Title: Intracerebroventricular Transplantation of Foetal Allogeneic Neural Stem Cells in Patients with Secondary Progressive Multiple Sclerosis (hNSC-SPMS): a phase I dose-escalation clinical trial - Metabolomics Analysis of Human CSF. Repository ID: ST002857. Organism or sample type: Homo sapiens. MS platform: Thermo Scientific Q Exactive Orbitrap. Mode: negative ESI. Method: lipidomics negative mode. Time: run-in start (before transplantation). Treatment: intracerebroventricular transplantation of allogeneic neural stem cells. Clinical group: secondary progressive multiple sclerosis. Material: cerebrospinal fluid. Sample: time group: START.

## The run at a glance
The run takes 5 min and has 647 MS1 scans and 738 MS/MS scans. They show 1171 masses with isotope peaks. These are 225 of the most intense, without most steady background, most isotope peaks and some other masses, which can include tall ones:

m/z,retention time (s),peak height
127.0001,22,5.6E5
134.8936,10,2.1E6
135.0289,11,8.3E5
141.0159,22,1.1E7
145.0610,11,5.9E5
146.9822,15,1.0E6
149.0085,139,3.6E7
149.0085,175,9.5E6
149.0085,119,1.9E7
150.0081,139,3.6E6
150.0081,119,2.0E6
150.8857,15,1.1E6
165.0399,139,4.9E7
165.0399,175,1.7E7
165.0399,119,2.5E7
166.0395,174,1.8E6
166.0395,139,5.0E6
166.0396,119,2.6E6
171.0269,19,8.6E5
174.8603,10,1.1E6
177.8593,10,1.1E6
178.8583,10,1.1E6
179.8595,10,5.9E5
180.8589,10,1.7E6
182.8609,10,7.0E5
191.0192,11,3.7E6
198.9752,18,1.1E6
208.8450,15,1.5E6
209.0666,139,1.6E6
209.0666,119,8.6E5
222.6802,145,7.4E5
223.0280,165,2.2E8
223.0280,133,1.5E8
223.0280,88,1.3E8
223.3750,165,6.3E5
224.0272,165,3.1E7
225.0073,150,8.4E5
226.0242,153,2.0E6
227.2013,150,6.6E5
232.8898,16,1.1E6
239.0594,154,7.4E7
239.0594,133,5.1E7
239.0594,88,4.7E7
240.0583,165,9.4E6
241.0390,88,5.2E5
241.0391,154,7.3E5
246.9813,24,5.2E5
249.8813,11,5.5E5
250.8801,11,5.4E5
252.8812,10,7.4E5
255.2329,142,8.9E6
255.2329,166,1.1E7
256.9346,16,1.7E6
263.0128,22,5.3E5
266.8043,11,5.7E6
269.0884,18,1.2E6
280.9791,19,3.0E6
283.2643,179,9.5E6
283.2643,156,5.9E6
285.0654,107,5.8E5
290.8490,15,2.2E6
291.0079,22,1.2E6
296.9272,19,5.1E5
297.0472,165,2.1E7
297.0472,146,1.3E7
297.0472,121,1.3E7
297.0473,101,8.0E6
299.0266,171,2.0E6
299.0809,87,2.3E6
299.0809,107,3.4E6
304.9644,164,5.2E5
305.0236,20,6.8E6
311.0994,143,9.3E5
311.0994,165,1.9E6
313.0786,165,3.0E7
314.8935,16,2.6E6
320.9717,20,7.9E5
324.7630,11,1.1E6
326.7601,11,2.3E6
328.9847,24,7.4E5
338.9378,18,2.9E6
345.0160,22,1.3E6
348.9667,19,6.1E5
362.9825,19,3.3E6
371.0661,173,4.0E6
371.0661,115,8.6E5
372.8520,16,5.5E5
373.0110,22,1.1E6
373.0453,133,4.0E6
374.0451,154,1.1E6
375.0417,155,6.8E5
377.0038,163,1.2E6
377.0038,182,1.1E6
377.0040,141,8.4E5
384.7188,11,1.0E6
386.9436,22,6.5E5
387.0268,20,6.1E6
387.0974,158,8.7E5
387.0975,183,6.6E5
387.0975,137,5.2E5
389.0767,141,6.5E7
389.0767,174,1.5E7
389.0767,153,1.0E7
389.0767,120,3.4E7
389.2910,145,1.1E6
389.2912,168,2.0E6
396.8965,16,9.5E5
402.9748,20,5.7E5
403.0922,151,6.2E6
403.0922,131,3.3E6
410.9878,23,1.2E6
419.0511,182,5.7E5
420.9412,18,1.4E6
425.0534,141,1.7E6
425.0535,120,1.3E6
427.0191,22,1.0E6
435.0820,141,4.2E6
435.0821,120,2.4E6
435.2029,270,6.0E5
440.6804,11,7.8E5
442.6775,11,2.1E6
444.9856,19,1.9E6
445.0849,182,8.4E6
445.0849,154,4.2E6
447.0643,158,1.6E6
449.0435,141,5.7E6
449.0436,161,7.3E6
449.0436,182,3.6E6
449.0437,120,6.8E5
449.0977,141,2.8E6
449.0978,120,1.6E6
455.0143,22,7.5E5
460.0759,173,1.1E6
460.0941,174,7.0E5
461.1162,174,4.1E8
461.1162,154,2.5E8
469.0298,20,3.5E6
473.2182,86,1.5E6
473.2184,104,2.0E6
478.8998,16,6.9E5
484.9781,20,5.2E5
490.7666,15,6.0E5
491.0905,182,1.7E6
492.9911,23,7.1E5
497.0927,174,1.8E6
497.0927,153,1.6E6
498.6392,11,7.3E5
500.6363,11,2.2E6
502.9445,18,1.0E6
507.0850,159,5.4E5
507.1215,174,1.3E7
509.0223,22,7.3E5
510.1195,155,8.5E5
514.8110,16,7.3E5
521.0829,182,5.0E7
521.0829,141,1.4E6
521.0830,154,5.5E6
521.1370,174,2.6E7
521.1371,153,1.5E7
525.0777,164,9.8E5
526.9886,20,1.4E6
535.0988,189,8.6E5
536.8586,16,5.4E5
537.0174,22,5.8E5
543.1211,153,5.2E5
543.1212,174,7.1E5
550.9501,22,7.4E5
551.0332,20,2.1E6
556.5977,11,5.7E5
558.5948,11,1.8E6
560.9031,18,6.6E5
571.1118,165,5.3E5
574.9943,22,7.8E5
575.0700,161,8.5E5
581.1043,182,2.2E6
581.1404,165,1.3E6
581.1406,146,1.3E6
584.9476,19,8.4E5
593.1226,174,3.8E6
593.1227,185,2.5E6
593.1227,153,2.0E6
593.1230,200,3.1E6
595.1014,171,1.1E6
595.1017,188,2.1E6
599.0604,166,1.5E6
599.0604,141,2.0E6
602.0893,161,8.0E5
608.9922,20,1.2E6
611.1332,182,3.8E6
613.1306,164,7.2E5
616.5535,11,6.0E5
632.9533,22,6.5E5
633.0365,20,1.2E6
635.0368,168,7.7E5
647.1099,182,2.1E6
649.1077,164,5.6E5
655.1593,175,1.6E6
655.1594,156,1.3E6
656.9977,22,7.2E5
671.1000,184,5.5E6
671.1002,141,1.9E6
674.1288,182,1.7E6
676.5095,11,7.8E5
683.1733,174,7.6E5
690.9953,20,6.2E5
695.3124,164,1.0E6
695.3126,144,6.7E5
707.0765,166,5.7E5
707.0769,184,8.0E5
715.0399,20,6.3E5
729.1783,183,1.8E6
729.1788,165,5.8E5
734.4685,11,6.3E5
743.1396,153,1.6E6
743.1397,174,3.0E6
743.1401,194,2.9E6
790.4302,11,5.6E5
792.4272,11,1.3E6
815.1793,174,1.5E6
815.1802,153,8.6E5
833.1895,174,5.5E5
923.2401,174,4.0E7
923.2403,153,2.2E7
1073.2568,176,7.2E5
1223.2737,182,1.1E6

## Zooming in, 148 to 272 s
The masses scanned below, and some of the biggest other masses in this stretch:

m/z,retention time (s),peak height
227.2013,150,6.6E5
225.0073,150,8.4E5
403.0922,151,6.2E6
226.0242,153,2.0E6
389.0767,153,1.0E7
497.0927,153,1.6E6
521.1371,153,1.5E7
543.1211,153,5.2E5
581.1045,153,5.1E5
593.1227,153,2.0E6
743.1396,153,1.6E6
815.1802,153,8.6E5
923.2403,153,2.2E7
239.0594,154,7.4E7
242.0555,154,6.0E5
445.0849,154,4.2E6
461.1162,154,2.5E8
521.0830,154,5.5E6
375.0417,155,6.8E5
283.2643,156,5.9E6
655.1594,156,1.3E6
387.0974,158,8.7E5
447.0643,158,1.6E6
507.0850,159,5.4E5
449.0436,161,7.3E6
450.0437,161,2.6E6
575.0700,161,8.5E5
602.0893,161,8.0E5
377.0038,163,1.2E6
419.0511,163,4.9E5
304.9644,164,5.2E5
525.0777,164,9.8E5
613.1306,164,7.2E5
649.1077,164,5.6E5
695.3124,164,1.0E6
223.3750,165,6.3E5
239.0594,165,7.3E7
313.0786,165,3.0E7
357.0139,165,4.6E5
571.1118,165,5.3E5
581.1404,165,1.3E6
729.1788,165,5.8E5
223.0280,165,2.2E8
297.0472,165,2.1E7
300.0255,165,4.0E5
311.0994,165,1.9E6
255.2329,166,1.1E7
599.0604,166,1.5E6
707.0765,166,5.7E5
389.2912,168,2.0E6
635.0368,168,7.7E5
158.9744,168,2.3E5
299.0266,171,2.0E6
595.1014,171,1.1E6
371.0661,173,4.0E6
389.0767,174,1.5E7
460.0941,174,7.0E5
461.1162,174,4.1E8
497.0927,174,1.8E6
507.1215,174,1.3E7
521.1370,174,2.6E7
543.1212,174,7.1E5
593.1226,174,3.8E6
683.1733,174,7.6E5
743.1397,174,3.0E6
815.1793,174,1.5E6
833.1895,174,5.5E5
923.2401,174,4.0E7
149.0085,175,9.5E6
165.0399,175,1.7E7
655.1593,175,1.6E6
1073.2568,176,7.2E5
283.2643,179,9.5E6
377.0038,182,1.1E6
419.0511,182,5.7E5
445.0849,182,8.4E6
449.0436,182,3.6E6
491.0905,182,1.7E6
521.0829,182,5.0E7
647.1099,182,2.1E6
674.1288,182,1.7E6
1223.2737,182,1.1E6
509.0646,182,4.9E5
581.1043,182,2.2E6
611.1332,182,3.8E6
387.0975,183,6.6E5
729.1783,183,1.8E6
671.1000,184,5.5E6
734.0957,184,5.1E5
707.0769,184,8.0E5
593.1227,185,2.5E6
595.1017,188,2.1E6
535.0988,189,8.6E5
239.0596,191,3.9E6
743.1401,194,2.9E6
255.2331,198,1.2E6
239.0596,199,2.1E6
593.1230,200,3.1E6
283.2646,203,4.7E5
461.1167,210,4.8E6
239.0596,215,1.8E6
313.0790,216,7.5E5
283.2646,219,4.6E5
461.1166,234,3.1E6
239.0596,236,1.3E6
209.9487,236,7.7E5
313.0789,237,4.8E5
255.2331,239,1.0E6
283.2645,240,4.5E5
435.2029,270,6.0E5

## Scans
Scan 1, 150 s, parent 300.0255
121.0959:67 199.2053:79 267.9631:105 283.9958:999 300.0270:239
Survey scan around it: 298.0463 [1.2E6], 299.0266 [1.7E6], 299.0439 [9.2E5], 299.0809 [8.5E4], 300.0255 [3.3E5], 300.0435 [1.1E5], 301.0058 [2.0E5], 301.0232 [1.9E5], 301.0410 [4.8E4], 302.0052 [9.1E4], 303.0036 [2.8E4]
Ion formula probably C16H11ClNOS-. A better scan would help confirm this. Estimated probability 0.88.
Ranked candidates for C16H12ClNOS [M-H]-:
- CC1=C(C(=O)c2ccccc2)Sc2cc(Cl)ccc2N1, p=7%
- (7-chloro-1H-indol-3-yl)-(2-methylsulfanylphenyl)methanone, CSc1ccccc1C(=O)c1c[nH]c2c(Cl)cccc12, p=4%
- (4-chloro-1H-indol-3-yl)-(2-methylsulfanylphenyl)methanone, CSc1ccccc1C(=O)c1c[nH]c2cccc(Cl)c12, p=3%
- something else, p=86%

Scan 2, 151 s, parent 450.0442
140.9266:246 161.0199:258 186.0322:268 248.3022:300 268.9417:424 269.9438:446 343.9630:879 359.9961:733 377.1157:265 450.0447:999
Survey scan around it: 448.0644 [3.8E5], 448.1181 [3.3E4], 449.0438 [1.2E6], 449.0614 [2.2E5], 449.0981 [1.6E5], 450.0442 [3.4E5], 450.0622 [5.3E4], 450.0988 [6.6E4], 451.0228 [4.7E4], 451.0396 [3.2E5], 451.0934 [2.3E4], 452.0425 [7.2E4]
Likely inorganic or metal-containing ion. Estimated probability 0.80.

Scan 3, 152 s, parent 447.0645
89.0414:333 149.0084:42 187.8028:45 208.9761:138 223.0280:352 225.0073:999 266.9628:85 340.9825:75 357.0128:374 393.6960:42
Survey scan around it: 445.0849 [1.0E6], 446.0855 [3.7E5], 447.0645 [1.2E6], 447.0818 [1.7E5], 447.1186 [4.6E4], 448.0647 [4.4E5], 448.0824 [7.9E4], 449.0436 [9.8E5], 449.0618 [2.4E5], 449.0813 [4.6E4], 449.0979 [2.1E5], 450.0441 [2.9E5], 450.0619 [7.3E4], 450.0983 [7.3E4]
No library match. Tentative formulas, best first: C21H14F3N2O4S-, score 0.44.

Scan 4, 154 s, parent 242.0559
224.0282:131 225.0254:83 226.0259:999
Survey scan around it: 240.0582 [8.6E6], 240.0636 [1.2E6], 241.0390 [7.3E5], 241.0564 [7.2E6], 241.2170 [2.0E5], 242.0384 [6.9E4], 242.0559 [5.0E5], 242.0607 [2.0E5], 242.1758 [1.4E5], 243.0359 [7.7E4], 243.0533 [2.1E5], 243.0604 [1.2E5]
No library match. Tentative formulas, best first: C12H8N3O3-, score 0.08.

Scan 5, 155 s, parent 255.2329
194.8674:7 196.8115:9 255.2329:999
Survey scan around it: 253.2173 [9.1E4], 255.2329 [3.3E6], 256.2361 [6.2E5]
Ion formula probably C16H31O2-. A better scan would help confirm this.

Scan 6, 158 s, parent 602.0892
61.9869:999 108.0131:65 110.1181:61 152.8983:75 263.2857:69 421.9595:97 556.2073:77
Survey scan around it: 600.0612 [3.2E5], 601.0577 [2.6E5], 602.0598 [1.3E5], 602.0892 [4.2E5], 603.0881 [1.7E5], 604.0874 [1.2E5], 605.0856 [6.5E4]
Likely inorganic or metal-containing ion. Estimated probability 0.65.

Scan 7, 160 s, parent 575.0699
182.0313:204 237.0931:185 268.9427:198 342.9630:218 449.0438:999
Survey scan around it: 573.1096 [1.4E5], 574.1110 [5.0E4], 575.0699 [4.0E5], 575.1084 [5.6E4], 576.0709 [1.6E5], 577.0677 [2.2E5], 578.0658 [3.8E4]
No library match. Tentative formulas, best first: C17H25N2O16P2-, score 0.22.

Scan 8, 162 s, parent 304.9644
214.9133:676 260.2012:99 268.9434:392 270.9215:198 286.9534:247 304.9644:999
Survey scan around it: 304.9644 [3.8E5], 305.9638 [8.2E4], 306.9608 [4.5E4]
Likely inorganic or metal-containing ion. Estimated probability 0.80.

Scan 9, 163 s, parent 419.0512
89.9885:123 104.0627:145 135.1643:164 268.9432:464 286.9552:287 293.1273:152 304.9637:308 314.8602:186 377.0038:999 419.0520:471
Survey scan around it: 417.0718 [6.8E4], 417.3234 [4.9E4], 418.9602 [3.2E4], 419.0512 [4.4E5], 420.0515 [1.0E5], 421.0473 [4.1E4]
Likely inorganic or metal-containing ion. Estimated probability 0.80.

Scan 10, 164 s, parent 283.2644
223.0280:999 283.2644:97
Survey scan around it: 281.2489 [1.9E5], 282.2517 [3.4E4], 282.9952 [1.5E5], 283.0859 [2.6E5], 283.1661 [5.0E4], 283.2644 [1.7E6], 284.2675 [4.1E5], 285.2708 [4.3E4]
Ion formula probably C18H35O2-. Much of the strong signal is not assigned to this ion.

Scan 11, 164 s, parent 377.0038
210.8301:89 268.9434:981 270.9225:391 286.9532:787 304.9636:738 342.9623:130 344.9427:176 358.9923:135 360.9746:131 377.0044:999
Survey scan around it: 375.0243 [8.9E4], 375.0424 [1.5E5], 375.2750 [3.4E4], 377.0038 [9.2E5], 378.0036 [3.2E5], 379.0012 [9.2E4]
Likely inorganic or metal-containing ion. Estimated probability 0.80.

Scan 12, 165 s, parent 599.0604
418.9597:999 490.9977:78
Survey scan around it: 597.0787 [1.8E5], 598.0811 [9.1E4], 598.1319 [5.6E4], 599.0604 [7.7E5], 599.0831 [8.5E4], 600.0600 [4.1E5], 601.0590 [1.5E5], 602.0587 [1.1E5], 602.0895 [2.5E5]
Likely inorganic or metal-containing ion. Estimated probability 0.65.

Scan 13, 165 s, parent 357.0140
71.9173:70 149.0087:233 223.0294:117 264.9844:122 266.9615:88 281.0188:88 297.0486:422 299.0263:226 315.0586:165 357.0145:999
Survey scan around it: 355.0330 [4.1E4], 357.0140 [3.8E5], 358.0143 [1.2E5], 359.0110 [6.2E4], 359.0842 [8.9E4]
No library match. No confident formula.

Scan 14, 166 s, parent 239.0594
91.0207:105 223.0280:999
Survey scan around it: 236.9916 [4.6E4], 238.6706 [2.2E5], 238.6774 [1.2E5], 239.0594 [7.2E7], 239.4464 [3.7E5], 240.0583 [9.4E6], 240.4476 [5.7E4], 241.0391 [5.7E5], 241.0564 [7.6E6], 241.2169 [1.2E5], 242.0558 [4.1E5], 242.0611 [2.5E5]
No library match. Tentative formulas, best first: C11H12ClN2O2-, score 0.82. If right, neutral C11H13ClN2O2, [M-H]-.

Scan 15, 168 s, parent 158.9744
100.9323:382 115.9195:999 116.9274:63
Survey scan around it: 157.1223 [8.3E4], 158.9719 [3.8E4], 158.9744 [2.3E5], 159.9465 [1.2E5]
Likely inorganic or metal-containing ion. Estimated probability 0.80.

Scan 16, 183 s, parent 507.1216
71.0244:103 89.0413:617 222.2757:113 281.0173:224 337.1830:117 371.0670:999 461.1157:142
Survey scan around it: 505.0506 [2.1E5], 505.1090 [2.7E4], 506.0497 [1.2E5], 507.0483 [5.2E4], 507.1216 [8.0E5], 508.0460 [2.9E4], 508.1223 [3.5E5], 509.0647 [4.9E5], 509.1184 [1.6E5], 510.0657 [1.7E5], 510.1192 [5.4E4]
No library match. No confident formula. Mass differences fit CH2O2 to 461.1157. Low-mass fragments fit 71.0244 C2H3N2O-.

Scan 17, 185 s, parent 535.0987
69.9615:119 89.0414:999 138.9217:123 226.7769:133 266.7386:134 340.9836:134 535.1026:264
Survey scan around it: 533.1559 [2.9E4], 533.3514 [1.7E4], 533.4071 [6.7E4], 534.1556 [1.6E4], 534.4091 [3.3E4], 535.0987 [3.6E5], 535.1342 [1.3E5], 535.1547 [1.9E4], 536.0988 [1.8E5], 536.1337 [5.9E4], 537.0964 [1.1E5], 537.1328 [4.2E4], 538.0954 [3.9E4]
Likely inorganic or metal-containing ion. Estimated probability 0.65.

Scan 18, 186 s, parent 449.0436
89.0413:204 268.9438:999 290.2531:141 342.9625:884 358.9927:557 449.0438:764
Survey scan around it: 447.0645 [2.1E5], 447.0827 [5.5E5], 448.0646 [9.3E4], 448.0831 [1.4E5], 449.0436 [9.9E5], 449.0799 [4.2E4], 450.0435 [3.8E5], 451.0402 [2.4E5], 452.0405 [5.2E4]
Likely inorganic or metal-containing ion. A better scan would help confirm this. Estimated probability 0.78.

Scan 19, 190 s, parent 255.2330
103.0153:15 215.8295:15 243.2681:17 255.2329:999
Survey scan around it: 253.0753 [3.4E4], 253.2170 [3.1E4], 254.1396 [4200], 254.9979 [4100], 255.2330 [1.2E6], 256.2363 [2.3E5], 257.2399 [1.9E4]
Ion formula probably C16H31O2-.

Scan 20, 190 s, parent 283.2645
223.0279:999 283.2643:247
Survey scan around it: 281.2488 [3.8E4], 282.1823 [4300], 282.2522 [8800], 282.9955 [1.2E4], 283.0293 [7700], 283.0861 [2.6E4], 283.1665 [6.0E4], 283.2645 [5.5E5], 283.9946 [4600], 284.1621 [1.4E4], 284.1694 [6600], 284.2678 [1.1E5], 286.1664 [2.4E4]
Ion formula probably C18H35O2-. Much of the strong signal is not assigned to this ion.

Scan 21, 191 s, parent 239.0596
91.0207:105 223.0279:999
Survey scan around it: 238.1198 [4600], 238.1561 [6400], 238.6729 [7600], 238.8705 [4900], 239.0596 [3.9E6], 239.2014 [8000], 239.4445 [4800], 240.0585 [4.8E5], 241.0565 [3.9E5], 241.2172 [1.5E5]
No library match. Tentative formulas, best first: C11H12ClN2O2-, score 0.67. If right, neutral C11H13ClN2O2, [M-H]-.

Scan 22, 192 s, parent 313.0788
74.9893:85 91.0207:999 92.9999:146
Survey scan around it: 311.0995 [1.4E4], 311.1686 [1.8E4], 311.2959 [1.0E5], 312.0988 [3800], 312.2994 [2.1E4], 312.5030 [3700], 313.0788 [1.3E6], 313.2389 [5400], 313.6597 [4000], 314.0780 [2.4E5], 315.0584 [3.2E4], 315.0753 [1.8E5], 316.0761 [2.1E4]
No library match. Tentative formulas, best first: C14H18ClN2O2S-, score 0.18.

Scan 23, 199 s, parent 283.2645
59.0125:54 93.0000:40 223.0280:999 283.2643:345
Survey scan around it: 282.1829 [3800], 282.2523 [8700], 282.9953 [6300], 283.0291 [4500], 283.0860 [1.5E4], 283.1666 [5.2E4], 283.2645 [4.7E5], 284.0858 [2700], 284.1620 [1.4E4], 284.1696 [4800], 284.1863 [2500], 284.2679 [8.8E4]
Ion formula probably C18H35O2-. Much of the strong signal is not assigned to this ion.

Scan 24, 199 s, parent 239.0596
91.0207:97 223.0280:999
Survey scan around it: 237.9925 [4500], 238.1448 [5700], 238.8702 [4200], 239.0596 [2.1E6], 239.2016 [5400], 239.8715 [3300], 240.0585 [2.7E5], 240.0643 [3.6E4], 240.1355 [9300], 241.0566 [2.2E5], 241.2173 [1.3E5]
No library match. Tentative formulas, best first: C11H12ClN2O2-, score 0.16.

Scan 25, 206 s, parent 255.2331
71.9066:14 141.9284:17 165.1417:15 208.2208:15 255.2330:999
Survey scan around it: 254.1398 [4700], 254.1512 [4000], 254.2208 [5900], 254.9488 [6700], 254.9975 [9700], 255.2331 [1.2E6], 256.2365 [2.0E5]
The ion is C16H31O2-.

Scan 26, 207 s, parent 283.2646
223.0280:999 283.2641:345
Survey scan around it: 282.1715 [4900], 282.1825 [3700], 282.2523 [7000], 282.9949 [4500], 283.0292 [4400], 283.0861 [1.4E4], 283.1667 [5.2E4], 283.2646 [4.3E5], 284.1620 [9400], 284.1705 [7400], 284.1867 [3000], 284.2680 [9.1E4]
Ion formula probably C18H35O2-. Much of the strong signal is not assigned to this ion.

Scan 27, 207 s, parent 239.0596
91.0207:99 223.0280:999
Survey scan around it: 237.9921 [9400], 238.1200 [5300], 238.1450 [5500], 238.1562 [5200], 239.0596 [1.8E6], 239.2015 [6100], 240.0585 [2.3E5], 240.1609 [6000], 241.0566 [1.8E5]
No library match. Tentative formulas, best first: C8H15O6S-, score 0.23; C11H12ClN2O2-, score 0.18.

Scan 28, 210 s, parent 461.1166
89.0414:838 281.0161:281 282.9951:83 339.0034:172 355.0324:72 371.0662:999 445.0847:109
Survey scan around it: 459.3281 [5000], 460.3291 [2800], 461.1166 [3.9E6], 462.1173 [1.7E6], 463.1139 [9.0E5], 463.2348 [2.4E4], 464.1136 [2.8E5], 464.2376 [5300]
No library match. No confident formula.

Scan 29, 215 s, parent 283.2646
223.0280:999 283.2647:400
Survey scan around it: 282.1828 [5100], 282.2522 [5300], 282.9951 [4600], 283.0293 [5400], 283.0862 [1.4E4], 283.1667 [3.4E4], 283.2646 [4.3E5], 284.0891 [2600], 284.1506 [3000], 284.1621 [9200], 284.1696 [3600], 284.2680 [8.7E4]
Ion formula probably C18H35O2-. Much of the strong signal is not assigned to this ion.

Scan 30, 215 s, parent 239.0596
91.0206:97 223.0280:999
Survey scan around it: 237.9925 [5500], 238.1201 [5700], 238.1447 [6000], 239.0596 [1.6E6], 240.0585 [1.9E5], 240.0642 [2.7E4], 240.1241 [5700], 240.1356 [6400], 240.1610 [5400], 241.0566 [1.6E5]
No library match. Tentative formulas, best first: C11H12ClN2O2-, score 0.69. If right, neutral C11H13ClN2O2, [M-H]-.

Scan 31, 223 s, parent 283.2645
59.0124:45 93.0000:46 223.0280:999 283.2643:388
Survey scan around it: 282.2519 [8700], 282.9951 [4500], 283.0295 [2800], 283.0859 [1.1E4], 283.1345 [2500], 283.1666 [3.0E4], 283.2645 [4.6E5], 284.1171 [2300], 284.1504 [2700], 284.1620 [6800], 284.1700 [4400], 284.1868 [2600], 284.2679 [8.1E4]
Ion formula probably C18H35O2-. Much of the strong signal is not assigned to this ion.

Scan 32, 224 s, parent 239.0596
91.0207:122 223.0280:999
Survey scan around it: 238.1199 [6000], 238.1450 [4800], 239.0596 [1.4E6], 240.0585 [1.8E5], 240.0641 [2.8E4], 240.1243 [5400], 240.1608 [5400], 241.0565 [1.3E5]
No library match. Tentative formulas, best first: C11H12ClN2O2-, score 0.19.

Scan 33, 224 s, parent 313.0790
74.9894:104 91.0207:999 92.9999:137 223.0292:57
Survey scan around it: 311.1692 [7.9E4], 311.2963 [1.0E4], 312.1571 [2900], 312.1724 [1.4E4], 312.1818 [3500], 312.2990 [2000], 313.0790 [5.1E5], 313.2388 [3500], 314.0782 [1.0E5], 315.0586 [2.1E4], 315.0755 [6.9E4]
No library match. Tentative formulas, best first: C12H17N4O2S2-, score 0.08.

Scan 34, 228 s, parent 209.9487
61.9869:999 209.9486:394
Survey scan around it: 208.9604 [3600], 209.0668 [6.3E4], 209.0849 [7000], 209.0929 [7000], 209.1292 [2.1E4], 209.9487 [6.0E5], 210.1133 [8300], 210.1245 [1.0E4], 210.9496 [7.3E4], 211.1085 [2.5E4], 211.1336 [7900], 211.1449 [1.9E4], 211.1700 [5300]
Likely inorganic or metal-containing ion. Estimated probability 0.65.

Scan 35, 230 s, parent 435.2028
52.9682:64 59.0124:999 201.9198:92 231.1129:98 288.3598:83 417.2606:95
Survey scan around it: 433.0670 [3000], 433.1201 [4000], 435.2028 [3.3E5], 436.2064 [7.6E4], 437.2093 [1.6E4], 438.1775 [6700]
Ion formula probably C23H31O8-.

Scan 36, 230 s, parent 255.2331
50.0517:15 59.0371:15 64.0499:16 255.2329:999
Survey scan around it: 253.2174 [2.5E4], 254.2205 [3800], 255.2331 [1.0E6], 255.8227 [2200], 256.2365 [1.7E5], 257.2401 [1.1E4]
The ion is C16H31O2-.

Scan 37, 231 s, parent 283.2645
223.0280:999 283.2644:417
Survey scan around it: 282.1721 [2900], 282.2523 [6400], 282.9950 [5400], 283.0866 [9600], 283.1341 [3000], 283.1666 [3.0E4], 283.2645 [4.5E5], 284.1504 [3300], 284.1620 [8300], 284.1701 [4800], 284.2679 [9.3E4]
Ion formula probably C18H35O2-. Much of the strong signal is not assigned to this ion.

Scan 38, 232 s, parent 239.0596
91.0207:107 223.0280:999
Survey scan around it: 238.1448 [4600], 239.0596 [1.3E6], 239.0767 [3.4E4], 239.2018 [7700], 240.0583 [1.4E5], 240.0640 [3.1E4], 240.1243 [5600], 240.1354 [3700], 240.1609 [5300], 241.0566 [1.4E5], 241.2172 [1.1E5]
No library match. Tentative formulas, best first: C8H15O6S-, score 0.24; C11H12ClN2O2-, score 0.19.

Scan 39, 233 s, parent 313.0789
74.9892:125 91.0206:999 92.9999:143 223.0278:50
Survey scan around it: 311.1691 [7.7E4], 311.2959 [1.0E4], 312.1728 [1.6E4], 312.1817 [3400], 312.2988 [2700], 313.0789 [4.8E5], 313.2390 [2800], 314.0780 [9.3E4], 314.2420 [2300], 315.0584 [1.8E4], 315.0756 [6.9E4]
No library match. Tentative formulas, best first: C14H18ClN2O2S-, score 0.51. If right, neutral C14H19ClN2O2S, [M-H]-.

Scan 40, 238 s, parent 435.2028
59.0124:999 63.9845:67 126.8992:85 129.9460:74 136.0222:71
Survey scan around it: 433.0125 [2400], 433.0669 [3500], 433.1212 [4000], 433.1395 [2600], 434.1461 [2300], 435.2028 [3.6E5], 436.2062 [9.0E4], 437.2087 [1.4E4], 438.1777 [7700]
Ion formula probably C23H31O8-.

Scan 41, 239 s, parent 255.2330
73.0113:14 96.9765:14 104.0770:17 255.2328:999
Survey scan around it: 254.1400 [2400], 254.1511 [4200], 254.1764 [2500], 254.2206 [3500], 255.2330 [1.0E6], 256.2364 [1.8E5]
Ion formula probably C16H31O2-.

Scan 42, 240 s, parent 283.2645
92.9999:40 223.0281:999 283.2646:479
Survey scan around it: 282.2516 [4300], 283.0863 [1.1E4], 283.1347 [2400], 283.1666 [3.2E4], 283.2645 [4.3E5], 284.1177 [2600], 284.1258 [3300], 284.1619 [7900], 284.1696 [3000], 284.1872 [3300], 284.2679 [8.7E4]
Ion formula probably C18H35O2-. Much of the strong signal is not assigned to this ion.

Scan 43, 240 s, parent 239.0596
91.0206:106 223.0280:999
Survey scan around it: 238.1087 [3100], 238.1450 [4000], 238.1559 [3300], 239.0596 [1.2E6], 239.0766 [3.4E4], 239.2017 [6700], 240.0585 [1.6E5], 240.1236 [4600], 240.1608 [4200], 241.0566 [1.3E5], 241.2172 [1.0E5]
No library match. Tentative formulas, best first: C11H12ClN2O2-, score 0.19.

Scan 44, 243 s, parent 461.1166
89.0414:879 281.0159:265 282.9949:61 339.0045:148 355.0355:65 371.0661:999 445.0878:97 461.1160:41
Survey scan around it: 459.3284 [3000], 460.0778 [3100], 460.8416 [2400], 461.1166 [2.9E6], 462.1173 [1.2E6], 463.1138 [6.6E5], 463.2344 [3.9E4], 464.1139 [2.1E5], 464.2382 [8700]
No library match. Tentative formulas, best first: C25H19ClFN4O2-, score 0.15.

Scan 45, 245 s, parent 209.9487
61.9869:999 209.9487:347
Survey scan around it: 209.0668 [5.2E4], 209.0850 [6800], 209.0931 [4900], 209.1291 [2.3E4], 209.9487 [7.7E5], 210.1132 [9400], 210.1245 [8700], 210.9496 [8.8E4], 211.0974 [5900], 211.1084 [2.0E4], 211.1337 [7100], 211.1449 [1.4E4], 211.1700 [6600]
Likely inorganic or metal-containing ion. Estimated probability 0.65.

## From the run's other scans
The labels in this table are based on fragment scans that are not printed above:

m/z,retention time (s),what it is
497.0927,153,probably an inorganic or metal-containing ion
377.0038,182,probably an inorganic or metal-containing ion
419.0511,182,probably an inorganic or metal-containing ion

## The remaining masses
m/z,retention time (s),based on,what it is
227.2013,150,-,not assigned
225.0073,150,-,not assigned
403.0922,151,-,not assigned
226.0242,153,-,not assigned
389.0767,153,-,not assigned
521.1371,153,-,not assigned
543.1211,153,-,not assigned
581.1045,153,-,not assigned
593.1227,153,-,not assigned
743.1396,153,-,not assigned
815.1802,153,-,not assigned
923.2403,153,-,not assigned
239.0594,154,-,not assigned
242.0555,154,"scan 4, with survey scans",probably an isotope peak of 240.0587
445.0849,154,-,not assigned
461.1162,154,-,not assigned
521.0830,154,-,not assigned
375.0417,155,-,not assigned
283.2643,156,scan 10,tentatively C18H35O2- (the spectrum may be mixed)
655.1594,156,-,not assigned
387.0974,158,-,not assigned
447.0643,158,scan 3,not assigned
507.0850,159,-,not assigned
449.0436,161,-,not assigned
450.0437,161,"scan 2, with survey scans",probably an isotope peak of 449.0436
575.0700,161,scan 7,not assigned
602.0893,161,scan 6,probably an inorganic or metal-containing ion
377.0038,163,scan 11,probably an inorganic or metal-containing ion
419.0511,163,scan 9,probably an inorganic or metal-containing ion
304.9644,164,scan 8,probably an inorganic or metal-containing ion
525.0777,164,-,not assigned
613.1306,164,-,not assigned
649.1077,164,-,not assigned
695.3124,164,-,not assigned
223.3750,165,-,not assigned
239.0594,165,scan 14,not assigned
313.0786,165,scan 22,not assigned
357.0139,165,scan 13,not assigned
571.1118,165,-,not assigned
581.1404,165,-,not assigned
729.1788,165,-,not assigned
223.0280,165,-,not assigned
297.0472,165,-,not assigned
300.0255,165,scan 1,tentatively C16H11ClNOS-
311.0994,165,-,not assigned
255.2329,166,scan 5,tentatively C16H31O2-
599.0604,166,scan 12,probably an inorganic or metal-containing ion
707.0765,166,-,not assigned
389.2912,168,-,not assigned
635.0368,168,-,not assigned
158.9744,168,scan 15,probably an inorganic or metal-containing ion
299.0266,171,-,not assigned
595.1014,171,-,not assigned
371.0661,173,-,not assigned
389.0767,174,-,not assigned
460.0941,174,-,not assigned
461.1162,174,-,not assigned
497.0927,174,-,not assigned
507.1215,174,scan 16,not assigned
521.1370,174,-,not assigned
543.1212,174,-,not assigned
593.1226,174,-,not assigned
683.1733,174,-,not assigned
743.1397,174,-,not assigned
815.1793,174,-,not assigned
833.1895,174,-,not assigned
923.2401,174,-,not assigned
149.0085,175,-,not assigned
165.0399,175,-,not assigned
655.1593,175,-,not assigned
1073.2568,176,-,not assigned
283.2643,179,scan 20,tentatively C18H35O2- (the spectrum may be mixed)
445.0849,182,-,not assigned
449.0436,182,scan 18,probably an inorganic or metal-containing ion
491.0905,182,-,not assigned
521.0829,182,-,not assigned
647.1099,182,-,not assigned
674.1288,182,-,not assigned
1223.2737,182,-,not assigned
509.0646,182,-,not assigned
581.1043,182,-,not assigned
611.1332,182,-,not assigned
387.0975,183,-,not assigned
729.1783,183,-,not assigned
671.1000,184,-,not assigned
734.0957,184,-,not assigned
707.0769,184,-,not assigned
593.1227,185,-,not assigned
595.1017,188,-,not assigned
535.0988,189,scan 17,probably an inorganic or metal-containing ion
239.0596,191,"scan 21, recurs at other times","not assigned (perhaps background, or a peak's tail)"
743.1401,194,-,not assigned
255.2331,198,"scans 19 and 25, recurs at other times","tentatively C16H31O2- (perhaps background, or a peak's tail)"
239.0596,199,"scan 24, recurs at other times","not assigned (perhaps background, or a peak's tail)"
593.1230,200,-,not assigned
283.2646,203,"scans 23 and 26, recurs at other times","tentatively C18H35O2- (the spectrum may be mixed) (perhaps background, or a peak's tail)"
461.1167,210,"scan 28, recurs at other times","not assigned (perhaps background, or a peak's tail)"
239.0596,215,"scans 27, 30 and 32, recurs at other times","not assigned (perhaps background, or a peak's tail)"
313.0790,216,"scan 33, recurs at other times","not assigned (perhaps background, or a peak's tail)"
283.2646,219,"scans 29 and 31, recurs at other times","tentatively C18H35O2- (the spectrum may be mixed) (perhaps background, or a peak's tail)"
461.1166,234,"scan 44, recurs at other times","not assigned (perhaps background, or a peak's tail)"
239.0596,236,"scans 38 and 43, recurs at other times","not assigned (perhaps background, or a peak's tail)"
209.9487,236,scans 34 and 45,probably an inorganic or metal-containing ion
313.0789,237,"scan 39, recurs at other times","not assigned (perhaps background, or a peak's tail)"
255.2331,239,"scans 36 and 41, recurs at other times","probably C16H31O2- (perhaps background, or a peak's tail)"
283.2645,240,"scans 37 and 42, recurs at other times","tentatively C18H35O2- (the spectrum may be mixed) (perhaps background, or a peak's tail)"
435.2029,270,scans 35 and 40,tentatively C23H31O8-